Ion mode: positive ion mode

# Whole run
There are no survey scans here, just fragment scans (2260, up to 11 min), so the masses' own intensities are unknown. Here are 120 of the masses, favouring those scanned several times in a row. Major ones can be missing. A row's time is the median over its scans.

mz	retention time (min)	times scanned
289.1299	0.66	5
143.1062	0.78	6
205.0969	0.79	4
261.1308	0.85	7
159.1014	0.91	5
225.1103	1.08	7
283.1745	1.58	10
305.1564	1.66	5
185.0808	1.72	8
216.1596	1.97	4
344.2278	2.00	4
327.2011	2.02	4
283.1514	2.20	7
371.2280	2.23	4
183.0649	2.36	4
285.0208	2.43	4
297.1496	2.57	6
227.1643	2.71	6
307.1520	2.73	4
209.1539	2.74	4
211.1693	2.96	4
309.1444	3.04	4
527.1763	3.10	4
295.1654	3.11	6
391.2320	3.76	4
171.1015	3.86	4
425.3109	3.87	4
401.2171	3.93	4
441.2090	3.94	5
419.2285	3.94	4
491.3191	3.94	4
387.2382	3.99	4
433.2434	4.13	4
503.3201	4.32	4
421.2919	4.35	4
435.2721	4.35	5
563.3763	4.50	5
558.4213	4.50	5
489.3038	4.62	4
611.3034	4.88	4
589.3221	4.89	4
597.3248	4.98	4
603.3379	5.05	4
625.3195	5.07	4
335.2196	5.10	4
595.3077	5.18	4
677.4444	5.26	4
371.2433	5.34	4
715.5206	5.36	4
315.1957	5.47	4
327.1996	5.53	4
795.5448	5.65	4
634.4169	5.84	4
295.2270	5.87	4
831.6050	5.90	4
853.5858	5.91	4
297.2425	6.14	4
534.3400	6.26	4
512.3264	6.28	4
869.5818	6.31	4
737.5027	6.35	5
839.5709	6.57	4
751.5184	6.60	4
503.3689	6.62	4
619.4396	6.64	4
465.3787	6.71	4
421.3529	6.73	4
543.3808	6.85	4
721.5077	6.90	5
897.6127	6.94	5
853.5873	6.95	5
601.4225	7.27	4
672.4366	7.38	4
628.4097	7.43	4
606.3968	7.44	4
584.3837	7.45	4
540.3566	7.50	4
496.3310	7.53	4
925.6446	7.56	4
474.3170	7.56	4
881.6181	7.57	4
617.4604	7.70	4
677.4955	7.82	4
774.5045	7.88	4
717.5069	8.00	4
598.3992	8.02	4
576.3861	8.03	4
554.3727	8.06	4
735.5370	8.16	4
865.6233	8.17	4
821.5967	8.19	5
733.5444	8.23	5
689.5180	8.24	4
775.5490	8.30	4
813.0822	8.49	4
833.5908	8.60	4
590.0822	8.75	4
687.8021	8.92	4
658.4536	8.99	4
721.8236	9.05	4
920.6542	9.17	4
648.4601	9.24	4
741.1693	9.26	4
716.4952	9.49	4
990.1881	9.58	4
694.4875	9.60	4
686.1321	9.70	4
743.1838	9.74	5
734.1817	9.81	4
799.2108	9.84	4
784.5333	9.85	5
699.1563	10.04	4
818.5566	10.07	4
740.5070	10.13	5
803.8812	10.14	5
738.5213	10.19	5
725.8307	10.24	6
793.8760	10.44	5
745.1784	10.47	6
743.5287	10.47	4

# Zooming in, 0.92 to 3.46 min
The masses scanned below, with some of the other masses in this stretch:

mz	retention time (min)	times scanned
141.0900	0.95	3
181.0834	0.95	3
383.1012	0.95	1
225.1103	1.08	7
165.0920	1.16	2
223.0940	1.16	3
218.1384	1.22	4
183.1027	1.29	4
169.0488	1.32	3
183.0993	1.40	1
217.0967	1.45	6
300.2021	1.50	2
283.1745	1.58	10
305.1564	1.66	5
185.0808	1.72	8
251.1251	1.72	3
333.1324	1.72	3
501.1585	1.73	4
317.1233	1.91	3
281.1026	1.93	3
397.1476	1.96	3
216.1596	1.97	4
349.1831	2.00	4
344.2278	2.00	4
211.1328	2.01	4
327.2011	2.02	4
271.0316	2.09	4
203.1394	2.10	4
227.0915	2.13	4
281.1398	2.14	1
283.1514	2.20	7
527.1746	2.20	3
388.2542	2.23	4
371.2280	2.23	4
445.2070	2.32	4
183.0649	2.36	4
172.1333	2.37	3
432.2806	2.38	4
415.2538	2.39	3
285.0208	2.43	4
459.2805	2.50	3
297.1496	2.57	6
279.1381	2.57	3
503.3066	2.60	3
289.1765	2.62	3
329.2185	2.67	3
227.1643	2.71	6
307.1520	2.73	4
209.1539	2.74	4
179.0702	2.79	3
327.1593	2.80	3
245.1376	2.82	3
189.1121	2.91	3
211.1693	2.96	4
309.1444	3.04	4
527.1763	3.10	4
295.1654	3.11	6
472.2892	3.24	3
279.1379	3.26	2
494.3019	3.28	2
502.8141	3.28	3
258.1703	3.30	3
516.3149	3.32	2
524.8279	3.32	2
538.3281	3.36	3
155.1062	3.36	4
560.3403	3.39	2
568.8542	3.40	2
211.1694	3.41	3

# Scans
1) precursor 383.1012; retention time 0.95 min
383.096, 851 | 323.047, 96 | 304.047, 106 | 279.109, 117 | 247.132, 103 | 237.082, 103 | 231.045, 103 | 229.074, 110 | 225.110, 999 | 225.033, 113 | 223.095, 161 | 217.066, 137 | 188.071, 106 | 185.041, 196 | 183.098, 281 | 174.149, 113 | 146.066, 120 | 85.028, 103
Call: Small ions: 174.149 C9H20NO2+, 85.028 C4H5O2+. Formula: undetermined. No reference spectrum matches.

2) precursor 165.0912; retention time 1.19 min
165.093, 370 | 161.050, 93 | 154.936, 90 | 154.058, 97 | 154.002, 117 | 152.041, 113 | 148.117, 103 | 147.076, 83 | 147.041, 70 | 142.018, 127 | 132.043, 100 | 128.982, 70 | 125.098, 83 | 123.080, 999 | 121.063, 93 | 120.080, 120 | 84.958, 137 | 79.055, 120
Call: Neutral losses: C2H2O to 123.080. Small ions: 79.055 C6H7+. Formula: undetermined. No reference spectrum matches.

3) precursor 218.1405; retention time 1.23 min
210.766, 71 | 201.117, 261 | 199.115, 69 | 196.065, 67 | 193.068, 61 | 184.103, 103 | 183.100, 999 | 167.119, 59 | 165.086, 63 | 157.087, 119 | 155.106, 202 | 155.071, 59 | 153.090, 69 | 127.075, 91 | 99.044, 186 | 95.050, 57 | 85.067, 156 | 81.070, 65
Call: Small ions: 99.044 C5H7O2+, 81.070 C6H9+. Formula: undetermined. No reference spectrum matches.

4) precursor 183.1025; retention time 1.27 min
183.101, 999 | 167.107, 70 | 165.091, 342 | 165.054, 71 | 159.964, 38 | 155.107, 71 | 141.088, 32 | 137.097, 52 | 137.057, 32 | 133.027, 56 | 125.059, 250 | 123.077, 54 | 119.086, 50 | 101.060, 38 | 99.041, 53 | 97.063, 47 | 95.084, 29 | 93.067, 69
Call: C10H15O3+; most likely C10H14O3 as [M+H]+. No structure assigned. This scan alone may not settle the call.
Peaks:
- m/z 95.084 C7H11+ loss of C3H4O3
- m/z 101.060 C5H9O2+ loss of C5H6O
- m/z 119.086 C9H11+ loss of CH2O2 + H2O
- m/z 125.059 C7H9O2+ loss of C3H6O
- m/z 165.091 C10H13O2+ loss of H2O
- m/z 183.101 C10H15O3+ precursor

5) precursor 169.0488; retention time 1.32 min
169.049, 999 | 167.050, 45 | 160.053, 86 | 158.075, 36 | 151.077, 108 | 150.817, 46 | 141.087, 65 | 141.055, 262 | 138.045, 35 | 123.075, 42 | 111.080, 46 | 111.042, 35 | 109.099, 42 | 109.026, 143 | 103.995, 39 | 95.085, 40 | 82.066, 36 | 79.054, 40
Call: Ion formula C8H9O4+; adduct and structure open. This scan alone may not settle the call.

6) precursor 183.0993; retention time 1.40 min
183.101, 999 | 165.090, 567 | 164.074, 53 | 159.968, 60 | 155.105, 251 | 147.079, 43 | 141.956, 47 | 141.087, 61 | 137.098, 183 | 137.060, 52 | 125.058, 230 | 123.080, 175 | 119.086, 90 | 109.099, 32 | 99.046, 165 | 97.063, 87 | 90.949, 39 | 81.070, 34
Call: Neutral losses: CO to 155.105, C2H2O to 141.087. Small ions: 137.060 C8H9O2+. Formula: undetermined. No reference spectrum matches.

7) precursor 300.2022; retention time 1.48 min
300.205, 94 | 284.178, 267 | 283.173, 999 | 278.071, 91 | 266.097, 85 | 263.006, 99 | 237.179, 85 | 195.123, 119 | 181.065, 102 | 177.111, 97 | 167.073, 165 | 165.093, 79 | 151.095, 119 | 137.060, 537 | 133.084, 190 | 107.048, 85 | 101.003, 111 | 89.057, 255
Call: Best ion formula, uncertain: C12H30NO7+. This scan alone may not settle the call.

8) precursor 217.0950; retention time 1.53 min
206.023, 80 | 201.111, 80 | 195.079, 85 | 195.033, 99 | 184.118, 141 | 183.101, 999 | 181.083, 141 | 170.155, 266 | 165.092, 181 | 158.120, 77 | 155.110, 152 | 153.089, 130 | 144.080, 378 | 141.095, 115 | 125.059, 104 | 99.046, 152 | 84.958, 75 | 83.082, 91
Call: Small ions: 144.080 C10H10N+. Formula: undetermined. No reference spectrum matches.

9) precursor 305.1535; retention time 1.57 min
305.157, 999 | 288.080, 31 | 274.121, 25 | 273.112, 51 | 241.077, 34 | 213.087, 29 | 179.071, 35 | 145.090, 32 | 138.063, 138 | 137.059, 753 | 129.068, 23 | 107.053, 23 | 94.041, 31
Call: Ranked ion formulas (unconfirmed): C13H25N2O4S+ 0.18. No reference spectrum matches.

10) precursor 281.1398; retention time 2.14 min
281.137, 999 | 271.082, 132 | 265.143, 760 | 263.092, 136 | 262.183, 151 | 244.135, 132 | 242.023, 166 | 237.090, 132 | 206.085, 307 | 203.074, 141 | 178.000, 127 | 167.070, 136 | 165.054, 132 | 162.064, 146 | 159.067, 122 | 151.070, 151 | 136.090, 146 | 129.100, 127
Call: Best ion formula, uncertain: C15H21O5+. This scan alone may not settle the call. Much of the strong signal is not assigned to this ion.

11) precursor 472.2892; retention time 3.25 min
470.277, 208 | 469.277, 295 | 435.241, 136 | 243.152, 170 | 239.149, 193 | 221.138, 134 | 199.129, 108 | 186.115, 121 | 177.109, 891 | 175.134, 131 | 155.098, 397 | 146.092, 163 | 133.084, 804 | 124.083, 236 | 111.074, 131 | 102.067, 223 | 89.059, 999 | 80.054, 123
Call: Best ion formula, uncertain: C24H42NO8+. This scan alone may not settle the call. Much of the strong signal is not assigned to this ion.

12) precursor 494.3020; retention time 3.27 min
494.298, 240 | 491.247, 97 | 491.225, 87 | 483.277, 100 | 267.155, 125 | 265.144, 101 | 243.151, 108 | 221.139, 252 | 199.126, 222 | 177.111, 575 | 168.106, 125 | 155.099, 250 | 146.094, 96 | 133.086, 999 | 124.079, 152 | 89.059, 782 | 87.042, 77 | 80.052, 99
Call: Small ions: 133.086 C6H13O3+, 89.059 C4H9O2+. Often a marker: 133.086 (polyethylene glycol unit), 89.059 (polyethylene glycol unit); isomers are possible. Formula: undetermined. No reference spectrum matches.

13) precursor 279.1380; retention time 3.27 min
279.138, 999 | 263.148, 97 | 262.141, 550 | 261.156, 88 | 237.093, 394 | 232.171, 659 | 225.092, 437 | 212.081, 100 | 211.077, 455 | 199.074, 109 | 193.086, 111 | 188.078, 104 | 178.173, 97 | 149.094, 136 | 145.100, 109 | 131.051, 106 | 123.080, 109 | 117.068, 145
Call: Best ion formula, uncertain: C19H19O2+. This scan alone may not settle the call.

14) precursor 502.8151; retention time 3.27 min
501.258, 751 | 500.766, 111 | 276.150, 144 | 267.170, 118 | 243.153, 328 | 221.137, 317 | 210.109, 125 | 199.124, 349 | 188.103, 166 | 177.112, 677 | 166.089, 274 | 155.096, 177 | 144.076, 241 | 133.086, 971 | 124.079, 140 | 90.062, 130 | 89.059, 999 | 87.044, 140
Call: Small ions: 144.076 C5H10N3O2+, 133.086 C6H13O3+, 87.044 C4H7O2+. Often a marker: 133.086 (polyethylene glycol unit); isomers are possible. Formula: undetermined. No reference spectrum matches.

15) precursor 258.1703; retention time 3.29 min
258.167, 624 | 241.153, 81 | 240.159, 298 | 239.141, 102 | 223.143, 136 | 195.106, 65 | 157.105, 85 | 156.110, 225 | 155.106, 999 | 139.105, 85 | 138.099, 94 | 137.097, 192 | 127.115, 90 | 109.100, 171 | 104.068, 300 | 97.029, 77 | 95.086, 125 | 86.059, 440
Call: Neutral losses: H2O to 240.159. Small ions: 155.106 C9H15O2+, 97.029 C5H5O2+, 95.086 C7H11+. Formula: undetermined. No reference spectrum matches.

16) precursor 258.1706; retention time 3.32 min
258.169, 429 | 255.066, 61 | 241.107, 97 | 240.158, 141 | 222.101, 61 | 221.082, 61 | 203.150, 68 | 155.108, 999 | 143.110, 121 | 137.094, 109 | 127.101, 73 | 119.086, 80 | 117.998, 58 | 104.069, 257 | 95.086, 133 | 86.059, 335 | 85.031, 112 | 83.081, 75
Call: Ion formula C13H24NO4+; adduct and structure open. This scan alone may not settle the call.

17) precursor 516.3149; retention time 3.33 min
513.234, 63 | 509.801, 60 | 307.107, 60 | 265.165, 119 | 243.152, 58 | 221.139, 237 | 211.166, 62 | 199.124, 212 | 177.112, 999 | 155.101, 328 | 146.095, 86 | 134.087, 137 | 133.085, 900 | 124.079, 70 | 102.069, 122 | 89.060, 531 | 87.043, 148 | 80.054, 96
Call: Best ion formula, uncertain: C26H46NO9+. This scan alone may not settle the call.
Peaks:
- m/z 89.060 C4H9O2+
- m/z 133.085 C6H13O3+
- m/z 146.095 C10H12N+
- m/z 177.112 C8H17O4+
- m/z 265.165 C12H25O6+

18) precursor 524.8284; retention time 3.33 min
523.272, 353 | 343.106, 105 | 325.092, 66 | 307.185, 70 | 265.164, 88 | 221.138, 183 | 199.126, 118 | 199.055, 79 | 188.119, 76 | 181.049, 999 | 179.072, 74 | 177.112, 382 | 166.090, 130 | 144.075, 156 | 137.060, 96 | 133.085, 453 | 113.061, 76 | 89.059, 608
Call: Small ions: 137.060 C8H9O2+, 89.059 C4H9O2+. Often a marker: 89.059 (polyethylene glycol unit); isomers are possible. Formula: undetermined. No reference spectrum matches.

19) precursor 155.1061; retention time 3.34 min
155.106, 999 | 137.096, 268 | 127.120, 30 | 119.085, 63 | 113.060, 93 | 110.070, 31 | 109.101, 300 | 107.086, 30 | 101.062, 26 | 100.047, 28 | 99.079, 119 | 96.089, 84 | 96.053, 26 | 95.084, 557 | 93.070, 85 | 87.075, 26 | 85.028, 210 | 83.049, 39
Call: C9H15O2+; most likely C9H14O2 as [M+H]+. No structure assigned. Class: Lactones. This scan alone may not settle the call.
Peaks:
- m/z 83.049 C5H7O+ loss of C4H8O
- m/z 85.028 C4H5O2+ loss of C5H10
- m/z 93.070 C7H9+ loss of C2H6O2
- m/z 107.086 C8H11+ loss of CH4O2
- m/z 109.101 C8H13+ loss of CH2O2
- m/z 113.060 C6H9O2+ loss of C3H6
- m/z 119.085 C9H11+ loss of 2 H2O
- m/z 137.096 C9H13O+ loss of H2O
- m/z 155.106 C9H15O2+ precursor
Chance of each structure for C9H14O2 [M+H]+:
- 5-pent-1-enyloxolan-2-one, CCCC=CC1CCC(=O)O1 (0.14)
- 5-(3-methylbut-1-enyl)oxolan-2-one, CC(C)C=CC1CCC(=O)O1 (0.03)
- other (0.83)

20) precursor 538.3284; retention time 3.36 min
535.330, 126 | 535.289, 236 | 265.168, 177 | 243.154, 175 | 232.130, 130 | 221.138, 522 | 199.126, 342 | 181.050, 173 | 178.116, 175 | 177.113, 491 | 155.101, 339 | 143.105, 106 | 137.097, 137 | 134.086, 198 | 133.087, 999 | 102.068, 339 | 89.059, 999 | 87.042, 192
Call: Small ions: 89.059 C4H9O2+. Often a marker: 89.059 (polyethylene glycol unit); isomers are possible. Formula: undetermined. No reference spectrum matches.

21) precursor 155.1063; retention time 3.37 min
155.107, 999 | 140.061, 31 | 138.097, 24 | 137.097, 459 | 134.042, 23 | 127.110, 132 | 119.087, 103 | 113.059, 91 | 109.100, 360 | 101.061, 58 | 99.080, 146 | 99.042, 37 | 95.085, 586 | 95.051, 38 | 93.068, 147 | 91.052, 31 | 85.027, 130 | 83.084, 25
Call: C9H15O2+; most likely C9H14O2 as [M+H]+. No structure assigned. Class: Lactones. This scan alone may not settle the call.
Peaks:
- m/z 95.085 C7H11+ loss of C2H4O2
- m/z 99.080 C6H11O+ loss of C3H4O
- m/z 113.059 C6H9O2+ loss of C3H6
- m/z 137.097 C9H13O+ loss of H2O
- m/z 155.107 C9H15O2+ precursor
Chance of each structure for C9H14O2 [M+H]+:
- Octahydrocoumarin, trans-(-)-, O=C1CCC2CCCCC2O1 (0.30)
- 5-pent-1-enyloxolan-2-one, CCCC=CC1CCC(=O)O1 (0.16)
- 5-(3-methylbut-1-enyl)oxolan-2-one, CC(C)C=CC1CCC(=O)O1 (0.04)
- 5-(2,2-dimethylcyclopropyl)oxolan-2-one, CC1(C)CC1C1CCC(=O)O1 (0.03)
- other (0.47)

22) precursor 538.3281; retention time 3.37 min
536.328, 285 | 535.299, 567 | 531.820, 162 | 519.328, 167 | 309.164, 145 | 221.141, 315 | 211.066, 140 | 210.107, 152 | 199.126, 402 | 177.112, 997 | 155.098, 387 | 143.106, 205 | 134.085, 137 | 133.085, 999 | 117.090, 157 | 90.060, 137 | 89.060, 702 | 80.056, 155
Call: Small ions: 89.060 C4H9O2+. Often a marker: 89.060 (polyethylene glycol unit); isomers are possible. Formula: undetermined. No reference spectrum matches.

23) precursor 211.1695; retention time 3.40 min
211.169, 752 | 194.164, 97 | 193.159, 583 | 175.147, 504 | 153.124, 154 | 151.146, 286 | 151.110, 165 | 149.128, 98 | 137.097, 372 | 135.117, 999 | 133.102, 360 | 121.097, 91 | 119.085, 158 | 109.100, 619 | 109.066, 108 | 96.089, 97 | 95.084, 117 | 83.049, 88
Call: C13H23O2+; most likely C13H22O2 as [M+H]+. No structure assigned. This scan alone may not settle the call.
Peaks:
- m/z 83.049 C5H7O+
- m/z 133.102 C10H13+
- m/z 135.117 C10H15+ loss of C3H8O2
- m/z 175.147 C13H19+ loss of 2 H2O
- m/z 193.159 C13H21O+ loss of H2O
- m/z 211.169 C13H23O2+ precursor

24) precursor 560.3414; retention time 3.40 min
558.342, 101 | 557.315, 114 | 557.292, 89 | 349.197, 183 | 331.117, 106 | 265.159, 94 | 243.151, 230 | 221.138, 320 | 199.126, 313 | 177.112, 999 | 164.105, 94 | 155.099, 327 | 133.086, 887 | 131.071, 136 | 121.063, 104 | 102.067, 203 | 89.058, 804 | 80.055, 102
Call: Best ion formula, uncertain: C28H50NO10+. This scan alone may not settle the call.
Peaks:
- m/z 131.071 C6H11O3+
- m/z 133.086 C6H13O3+
- m/z 177.112 C8H17O4+
- m/z 221.138 C10H21O5+
- m/z 265.159 C19H21O+

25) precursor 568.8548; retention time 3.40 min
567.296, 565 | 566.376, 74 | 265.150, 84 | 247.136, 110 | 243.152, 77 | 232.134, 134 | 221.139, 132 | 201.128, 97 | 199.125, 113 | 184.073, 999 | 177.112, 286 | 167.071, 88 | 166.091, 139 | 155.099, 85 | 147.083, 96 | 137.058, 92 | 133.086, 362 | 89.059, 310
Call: Small ions: 133.086 C6H13O3+, 89.059 C4H9O2+. Often a marker: 133.086 (polyethylene glycol unit), 89.059 (polyethylene glycol unit); isomers are possible. Formula: undetermined. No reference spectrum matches.

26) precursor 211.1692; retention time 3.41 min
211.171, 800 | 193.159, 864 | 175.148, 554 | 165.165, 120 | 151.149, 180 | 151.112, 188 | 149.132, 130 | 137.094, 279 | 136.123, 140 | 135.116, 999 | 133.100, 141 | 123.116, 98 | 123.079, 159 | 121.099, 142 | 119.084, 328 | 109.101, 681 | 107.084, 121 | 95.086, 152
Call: Neutral losses: H2O to 193.159, 2 H2O to 175.148, CH2O2 to 165.165, C2H4O2 to 151.149. Ranked ion formulas (unconfirmed): C13H23O2+ 0.95. Under C13H23O2+: peaks explained: 193.159 C13H21O+, 175.148 C13H19+, 151.149 C11H19+, 151.112 C10H15O+, 149.132 C11H17+, 135.116 C10H15+, 123.116 C9H15+, 109.101 C8H13+, 95.086 C7H11+. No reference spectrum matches.

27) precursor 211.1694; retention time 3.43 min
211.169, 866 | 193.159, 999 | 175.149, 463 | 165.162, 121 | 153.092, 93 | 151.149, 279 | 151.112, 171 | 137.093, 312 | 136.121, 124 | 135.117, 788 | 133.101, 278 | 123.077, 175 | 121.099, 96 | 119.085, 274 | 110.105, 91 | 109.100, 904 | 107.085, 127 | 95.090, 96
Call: C13H23O2+; most likely C13H22O2 as [M+H]+. No structure assigned. This scan alone may not settle the call.
Peaks:
- m/z 107.085 C8H11+
- m/z 109.100 C8H13+
- m/z 133.101 C10H13+
- m/z 135.117 C10H15+ loss of C3H8O2
- m/z 151.112 C10H15O+ loss of C3H8O
- m/z 193.159 C13H21O+ loss of H2O
- m/z 211.169 C13H23O2+ precursor

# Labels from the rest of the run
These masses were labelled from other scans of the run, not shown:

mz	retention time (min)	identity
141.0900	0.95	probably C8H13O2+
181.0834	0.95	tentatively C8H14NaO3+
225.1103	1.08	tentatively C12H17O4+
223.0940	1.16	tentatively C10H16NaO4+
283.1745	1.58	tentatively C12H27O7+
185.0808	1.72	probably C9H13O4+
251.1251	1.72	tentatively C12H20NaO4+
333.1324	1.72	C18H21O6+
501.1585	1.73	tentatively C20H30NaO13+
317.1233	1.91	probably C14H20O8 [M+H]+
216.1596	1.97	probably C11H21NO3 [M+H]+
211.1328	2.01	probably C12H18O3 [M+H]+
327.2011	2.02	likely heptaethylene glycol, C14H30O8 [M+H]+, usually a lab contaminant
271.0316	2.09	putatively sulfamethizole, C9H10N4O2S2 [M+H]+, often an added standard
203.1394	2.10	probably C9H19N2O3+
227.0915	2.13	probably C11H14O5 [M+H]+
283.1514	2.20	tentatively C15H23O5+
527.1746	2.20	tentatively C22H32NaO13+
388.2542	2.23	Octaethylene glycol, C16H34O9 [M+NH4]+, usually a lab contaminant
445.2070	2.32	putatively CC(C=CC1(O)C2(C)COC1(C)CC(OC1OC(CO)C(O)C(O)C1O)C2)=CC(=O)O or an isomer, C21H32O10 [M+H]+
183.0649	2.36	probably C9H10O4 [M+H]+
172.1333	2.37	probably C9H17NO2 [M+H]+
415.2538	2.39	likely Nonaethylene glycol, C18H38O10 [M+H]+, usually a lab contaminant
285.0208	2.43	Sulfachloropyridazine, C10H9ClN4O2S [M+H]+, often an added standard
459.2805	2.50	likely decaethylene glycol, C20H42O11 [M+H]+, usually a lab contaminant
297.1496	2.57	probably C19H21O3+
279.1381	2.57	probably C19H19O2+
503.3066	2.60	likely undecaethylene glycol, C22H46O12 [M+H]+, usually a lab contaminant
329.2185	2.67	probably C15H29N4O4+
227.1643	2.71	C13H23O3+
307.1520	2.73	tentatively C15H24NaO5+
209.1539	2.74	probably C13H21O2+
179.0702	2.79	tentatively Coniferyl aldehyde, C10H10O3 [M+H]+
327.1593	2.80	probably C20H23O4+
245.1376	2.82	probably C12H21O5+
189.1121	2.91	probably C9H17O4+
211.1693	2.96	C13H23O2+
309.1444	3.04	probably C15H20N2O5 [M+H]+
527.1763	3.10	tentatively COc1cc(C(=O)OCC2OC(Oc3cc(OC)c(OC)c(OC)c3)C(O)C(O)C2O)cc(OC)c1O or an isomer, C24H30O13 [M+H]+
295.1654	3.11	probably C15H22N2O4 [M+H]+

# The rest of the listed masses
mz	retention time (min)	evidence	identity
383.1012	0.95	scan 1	unassigned
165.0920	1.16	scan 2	unassigned
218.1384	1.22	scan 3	unassigned
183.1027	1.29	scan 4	probably C10H14O3 [M+H]+
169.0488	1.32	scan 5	probably C8H9O4+
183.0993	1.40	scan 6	unassigned
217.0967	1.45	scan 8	unassigned
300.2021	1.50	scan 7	tentatively C12H30NO7+
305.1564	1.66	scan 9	unassigned
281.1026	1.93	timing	probably [M+H-2H2O]+ of the molecule that gives 317.1233 (C14H20O8)
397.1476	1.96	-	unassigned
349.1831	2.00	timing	probably [M+Na]+ of the molecule that gives 327.2011 (likely heptaethylene glycol), usually a lab contaminant
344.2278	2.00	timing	probably [M+NH4]+ of the molecule that gives 327.2011 (likely heptaethylene glycol), usually a lab contaminant
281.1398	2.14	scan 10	tentatively C15H21O5+ (the spectrum may be mixed)
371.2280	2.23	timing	probably [M+H]+ of the molecule that gives 388.2542 (Octaethylene glycol), usually a lab contaminant
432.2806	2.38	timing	probably [M+NH4]+ of the molecule that gives 415.2538 (likely Nonaethylene glycol), usually a lab contaminant
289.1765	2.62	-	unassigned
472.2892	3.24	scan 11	tentatively C24H42NO8+ (the spectrum may be mixed), in a PEG-type series, so probably a contaminant
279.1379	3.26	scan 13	tentatively C19H19O2+
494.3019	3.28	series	probably a PEG-type polymer or detergent, one of a series 44.026 Da apart in neutral mass
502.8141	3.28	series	probably a PEG-type polymer or detergent, one of a series 44.026 Da apart in neutral mass
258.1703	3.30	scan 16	probably C13H24NO4+
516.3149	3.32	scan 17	tentatively C26H46NO9+, in a PEG-type series, so probably a contaminant
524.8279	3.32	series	probably a PEG-type polymer or detergent, one of a series 44.026 Da apart in neutral mass
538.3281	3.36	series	probably a PEG-type polymer or detergent, one of a series 44.026 Da apart in neutral mass
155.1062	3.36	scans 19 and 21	probably C9H14O2 [M+H]+
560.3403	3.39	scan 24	tentatively C28H50NO10+, in a PEG-type series, so probably a contaminant
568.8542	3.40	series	probably a PEG-type polymer or detergent, one of a series 44.026 Da apart in neutral mass
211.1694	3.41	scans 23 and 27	probably C13H22O2 [M+H]+

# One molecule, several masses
- At 1.91 min, 2 masses probably come from one molecule, C14H20O8: 317.1233 [M+H]+ and 281.1026 [M+H-2H2O]+.
- At 2.02 min, 3 masses probably come from one molecule, likely heptaethylene glycol (C14H30O8), usually a lab contaminant: 327.2011 [M+H]+, 349.1831 [M+Na]+ and 344.2278 [M+NH4]+.
- At 2.23 min, 2 masses probably come from one molecule, Octaethylene glycol (C16H34O9), usually a lab contaminant: 388.2542 [M+NH4]+ and 371.2280 [M+H]+.
- At 2.39 min, 2 masses probably come from one molecule, likely Nonaethylene glycol (C18H38O10), usually a lab contaminant: 415.2538 [M+H]+ and 432.2806 [M+NH4]+.